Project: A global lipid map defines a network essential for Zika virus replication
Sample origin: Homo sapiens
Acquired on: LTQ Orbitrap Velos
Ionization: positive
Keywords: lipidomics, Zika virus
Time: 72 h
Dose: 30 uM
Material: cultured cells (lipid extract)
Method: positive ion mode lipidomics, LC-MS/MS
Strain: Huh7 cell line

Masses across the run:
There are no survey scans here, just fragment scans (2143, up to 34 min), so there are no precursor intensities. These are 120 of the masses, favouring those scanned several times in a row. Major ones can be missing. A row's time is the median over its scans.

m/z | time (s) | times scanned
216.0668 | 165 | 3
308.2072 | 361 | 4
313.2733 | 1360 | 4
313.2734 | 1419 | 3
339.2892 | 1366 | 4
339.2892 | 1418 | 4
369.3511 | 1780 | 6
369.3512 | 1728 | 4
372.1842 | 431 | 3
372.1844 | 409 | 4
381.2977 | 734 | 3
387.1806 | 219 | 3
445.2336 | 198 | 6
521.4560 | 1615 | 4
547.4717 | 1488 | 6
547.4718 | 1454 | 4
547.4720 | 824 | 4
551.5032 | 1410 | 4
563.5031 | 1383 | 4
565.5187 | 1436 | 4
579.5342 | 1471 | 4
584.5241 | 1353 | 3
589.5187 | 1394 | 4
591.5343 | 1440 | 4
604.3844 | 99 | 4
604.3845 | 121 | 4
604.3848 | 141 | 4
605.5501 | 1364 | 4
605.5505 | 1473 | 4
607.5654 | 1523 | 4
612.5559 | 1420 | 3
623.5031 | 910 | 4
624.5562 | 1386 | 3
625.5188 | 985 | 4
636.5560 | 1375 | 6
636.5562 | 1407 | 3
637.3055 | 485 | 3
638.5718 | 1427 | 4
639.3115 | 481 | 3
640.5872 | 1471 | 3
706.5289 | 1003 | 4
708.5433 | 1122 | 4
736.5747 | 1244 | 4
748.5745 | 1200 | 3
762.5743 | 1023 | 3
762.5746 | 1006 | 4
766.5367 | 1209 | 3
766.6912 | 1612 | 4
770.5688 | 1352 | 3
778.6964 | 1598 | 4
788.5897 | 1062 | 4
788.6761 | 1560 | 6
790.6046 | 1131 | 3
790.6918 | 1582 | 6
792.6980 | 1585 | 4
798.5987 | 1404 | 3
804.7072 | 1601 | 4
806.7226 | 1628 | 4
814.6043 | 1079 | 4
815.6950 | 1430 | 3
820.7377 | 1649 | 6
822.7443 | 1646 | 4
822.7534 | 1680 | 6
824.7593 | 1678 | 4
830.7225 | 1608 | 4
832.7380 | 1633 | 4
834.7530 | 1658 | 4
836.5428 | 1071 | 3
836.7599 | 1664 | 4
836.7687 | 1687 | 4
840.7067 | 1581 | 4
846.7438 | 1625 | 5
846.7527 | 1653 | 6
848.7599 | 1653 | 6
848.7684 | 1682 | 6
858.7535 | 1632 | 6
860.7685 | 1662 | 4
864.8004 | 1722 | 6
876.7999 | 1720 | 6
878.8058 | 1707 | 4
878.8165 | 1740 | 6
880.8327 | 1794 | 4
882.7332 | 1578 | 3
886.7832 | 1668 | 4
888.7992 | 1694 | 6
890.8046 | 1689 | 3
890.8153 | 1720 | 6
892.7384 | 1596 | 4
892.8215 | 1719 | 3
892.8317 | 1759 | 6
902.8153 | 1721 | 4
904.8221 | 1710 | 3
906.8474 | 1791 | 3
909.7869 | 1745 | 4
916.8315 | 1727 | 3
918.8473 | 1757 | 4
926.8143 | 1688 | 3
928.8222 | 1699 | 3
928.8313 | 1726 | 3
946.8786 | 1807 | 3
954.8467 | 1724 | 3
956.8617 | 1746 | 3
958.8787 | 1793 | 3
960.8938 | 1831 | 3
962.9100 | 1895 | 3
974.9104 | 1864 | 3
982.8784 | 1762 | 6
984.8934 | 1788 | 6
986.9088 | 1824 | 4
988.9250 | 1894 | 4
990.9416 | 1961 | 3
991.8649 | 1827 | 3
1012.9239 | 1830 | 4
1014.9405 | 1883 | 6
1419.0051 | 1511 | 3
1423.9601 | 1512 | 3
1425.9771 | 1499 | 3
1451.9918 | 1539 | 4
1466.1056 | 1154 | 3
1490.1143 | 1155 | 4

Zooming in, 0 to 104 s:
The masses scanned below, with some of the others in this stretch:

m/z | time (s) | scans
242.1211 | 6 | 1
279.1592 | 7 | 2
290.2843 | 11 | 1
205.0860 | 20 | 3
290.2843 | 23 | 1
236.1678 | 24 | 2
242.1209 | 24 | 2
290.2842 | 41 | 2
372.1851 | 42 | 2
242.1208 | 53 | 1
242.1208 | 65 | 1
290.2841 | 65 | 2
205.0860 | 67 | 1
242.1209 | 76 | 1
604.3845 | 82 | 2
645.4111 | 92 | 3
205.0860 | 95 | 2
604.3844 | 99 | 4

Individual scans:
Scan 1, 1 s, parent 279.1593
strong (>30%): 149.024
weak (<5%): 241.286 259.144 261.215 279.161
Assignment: Likely formula C16H22O4 ([M+H]+, ion C16H23O4+). Likely class: Benzene and substituted derivatives.
Ranked candidates for C16H22O4 [M+H]+: Dibutyl phthalate, CCCCOC(=O)c1ccccc1C(=O)OCCCC, p=29% | Diisobutyl phthalate, CC(C)COC(=O)c1ccccc1C(=O)OCC(C)C, p=7% | Octyl hydrogen phthalate, CCCCCCCCOC(=O)c1ccccc1C(=O)O, p=6% | something else, p=58%
Annotated peaks: 149.024 C8H5O3+ | 279.161 C16H23O4+ precursor

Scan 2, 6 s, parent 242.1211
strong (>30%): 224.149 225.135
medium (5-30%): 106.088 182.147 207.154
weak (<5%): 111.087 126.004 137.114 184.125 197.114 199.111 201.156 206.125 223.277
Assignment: Ion formula probably C12H20NO2S+. This scan alone may not settle the call. Much of the strong signal is not assigned to this ion.

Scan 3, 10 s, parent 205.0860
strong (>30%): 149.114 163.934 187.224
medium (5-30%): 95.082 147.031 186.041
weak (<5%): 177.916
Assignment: Ion formula probably C12H13O3+. This scan alone may not settle the call. Much of the strong signal is not assigned to this ion.

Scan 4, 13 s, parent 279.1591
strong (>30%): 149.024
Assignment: Likely formula C16H22O4 ([M+H]+, ion C16H23O4+). Likely class: Benzene and substituted derivatives.
Ranked candidates for C16H22O4 [M+H]+: Diisobutyl phthalate, CC(C)COC(=O)c1ccccc1C(=O)OCC(C)C, p=29% | Dibutyl phthalate, CCCCOC(=O)c1ccccc1C(=O)OCCCC, p=8% | Octyl hydrogen phthalate, CCCCCCCCOC(=O)c1ccccc1C(=O)O, p=6% | something else, p=57%
Annotated peaks: 149.024 C8H5O3+

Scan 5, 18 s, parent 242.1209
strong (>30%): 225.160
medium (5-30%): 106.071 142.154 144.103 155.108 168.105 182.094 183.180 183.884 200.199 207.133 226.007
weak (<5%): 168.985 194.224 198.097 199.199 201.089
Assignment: Ion formula probably C12H20NO2S+. This scan alone may not settle the call. Much of the strong signal is not assigned to this ion.

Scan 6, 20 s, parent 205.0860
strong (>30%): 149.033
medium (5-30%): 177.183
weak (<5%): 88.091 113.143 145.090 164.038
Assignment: Ion formula probably C12H13O3+. This scan alone may not settle the call. Much of the strong signal is not assigned to this ion.

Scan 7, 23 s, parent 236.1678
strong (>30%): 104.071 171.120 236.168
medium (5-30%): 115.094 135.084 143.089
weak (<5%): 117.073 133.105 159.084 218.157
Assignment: Ranked ion formulas (unconfirmed): C11H26NO2S+ 0.89. Top candidate: [M+H]+ of C11H25NO2S. If C11H26NO2S+: assigned ions: 171.120 C10H19S+, 143.089 C8H15S+, 135.084 C6H15OS+, 133.105 C7H17S+, 104.071 C4H10NO2+.

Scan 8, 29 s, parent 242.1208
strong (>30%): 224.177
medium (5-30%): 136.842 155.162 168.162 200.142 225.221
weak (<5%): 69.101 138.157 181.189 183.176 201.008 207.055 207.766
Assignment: Ion formula probably C12H20NO2S+. This scan alone may not settle the call. Much of the strong signal is not assigned to this ion.

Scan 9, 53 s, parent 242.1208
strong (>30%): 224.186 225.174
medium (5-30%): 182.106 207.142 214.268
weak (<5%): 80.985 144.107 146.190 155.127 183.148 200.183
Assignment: Ion formula probably C12H20NO2S+. This scan alone may not settle the call. Much of the strong signal is not assigned to this ion.

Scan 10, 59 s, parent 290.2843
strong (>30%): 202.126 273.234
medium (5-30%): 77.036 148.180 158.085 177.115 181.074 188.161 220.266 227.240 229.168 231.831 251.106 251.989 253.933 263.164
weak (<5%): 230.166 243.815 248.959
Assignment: Ion formula probably C20H36N+. This scan alone may not settle the call. Much of the strong signal is not assigned to this ion.

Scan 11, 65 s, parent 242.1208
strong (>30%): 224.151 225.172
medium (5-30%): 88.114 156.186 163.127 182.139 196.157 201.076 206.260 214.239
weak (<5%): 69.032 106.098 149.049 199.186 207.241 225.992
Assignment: Ion formula probably C12H20NO2S+. This scan alone may not settle the call. Much of the strong signal is not assigned to this ion.

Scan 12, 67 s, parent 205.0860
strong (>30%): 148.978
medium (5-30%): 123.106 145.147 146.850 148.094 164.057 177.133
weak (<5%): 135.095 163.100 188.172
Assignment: Reads as inorganic or metal-containing ion. This scan alone may not settle the call.

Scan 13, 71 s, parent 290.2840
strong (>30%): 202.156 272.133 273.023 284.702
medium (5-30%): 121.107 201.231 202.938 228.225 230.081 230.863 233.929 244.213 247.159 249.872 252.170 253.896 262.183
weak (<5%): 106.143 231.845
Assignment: Ion formula probably C20H36N+. This scan alone may not settle the call. Much of the strong signal is not assigned to this ion.

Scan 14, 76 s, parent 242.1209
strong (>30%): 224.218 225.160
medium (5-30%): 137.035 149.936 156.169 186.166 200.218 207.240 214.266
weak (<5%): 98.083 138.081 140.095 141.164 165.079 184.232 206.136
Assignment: Ion formula probably C12H20NO2S+. This scan alone may not settle the call. Much of the strong signal is not assigned to this ion.

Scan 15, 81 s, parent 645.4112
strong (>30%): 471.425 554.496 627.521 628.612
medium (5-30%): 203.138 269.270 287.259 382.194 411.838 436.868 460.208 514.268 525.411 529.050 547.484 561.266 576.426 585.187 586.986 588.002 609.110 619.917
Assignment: Ion formula C36H57N2O8+; adduct and structure open. Another ion of the same compound would help confirm this. Much of the strong signal is not assigned to this ion.

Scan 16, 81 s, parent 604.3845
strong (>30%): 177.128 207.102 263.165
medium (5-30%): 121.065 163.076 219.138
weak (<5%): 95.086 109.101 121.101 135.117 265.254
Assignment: [M+NH4]+ of C34H50O8, probably Cc1cc(CCC(=O)OCCOCCOCCOC(=O)CCc2cc(C)c(O)c(C(C)(C)C)c2)cc(C(C)(C)C)c1O. Likely class: Benzene and substituted derivatives.
Ranked candidates for C34H50O8 [M+NH4]+: Cc1cc(CCC(=O)OCCOCCOCCOC(=O)CCc2cc(C)c(O)c(C(C)(C)C)c2)cc(C(C)(C)C)c1O, p=82% | something else, p=18%
Annotated peaks: 121.065 C8H9O+ | 163.076 C10H11O2+ | 177.128 C12H17O+ | 207.102 C12H15O3+ | 219.138 C14H19O2+ | 263.165 C16H23O3+

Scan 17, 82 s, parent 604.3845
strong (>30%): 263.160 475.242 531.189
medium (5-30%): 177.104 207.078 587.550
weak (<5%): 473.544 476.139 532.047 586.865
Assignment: Ion formula C34H54NO8+; adduct and structure open. This scan alone may not settle the call. Much of the strong signal is not assigned to this ion.

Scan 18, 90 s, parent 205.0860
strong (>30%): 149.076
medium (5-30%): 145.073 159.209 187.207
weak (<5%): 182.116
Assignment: Reads as inorganic or metal-containing ion. This scan alone may not settle the call.

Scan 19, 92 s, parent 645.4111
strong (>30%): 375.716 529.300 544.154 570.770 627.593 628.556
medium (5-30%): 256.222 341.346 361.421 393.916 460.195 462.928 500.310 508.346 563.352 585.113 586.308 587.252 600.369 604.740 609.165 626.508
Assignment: Ion formula C36H57N2O8+; adduct and structure open. Another ion of the same compound would help confirm this. Much of the strong signal is not assigned to this ion.

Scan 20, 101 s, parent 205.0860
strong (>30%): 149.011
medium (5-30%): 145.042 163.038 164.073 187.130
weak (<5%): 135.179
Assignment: Reads as inorganic or metal-containing ion. This scan alone may not settle the call.

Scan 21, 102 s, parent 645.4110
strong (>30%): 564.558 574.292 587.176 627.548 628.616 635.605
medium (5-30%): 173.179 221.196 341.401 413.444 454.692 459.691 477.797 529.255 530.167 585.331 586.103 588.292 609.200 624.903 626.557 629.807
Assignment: Ion formula C36H57N2O8+; adduct and structure open. Another ion of the same compound would help confirm this. Much of the strong signal is not assigned to this ion.

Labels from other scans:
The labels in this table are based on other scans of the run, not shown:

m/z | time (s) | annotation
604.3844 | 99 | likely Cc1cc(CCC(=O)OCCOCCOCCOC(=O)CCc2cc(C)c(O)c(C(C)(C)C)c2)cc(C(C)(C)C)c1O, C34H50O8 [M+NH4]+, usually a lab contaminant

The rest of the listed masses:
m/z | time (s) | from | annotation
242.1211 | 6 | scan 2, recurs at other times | tentatively C12H20NO2S+ (the spectrum may be mixed) (perhaps background, or a peak's tail)
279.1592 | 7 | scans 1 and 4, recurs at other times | probably C16H22O4 [M+H]+ (perhaps background, or a peak's tail)
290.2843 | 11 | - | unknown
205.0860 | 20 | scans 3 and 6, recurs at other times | tentatively C12H13O3+ (the spectrum may be mixed) (perhaps background, or a peak's tail)
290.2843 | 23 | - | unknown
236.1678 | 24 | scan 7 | unknown
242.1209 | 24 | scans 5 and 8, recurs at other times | tentatively C12H20NO2S+ (the spectrum may be mixed) (perhaps background, or a peak's tail)
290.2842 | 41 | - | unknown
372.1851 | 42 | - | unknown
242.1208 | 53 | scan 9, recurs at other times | tentatively C12H20NO2S+ (the spectrum may be mixed) (perhaps background, or a peak's tail)
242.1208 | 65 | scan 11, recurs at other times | tentatively C12H20NO2S+ (the spectrum may be mixed) (perhaps background, or a peak's tail)
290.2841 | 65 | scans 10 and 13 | tentatively C20H36N+ (the spectrum may be mixed)
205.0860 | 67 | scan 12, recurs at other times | probably an inorganic or metal-containing ion (perhaps background, or a peak's tail)
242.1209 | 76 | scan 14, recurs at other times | tentatively C12H20NO2S+ (the spectrum may be mixed) (perhaps background, or a peak's tail)
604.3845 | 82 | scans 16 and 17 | likely Cc1cc(CCC(=O)OCCOCCOCCOC(=O)CCc2cc(C)c(O)c(C(C)(C)C)c2)cc(C(C)(C)C)c1O, C34H50O8 [M+NH4]+, usually a lab contaminant
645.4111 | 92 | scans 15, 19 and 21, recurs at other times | probably C36H57N2O8+ (the spectrum may be mixed) (perhaps background, or a peak's tail)
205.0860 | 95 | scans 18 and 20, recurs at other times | probably an inorganic or metal-containing ion (perhaps background, or a peak's tail)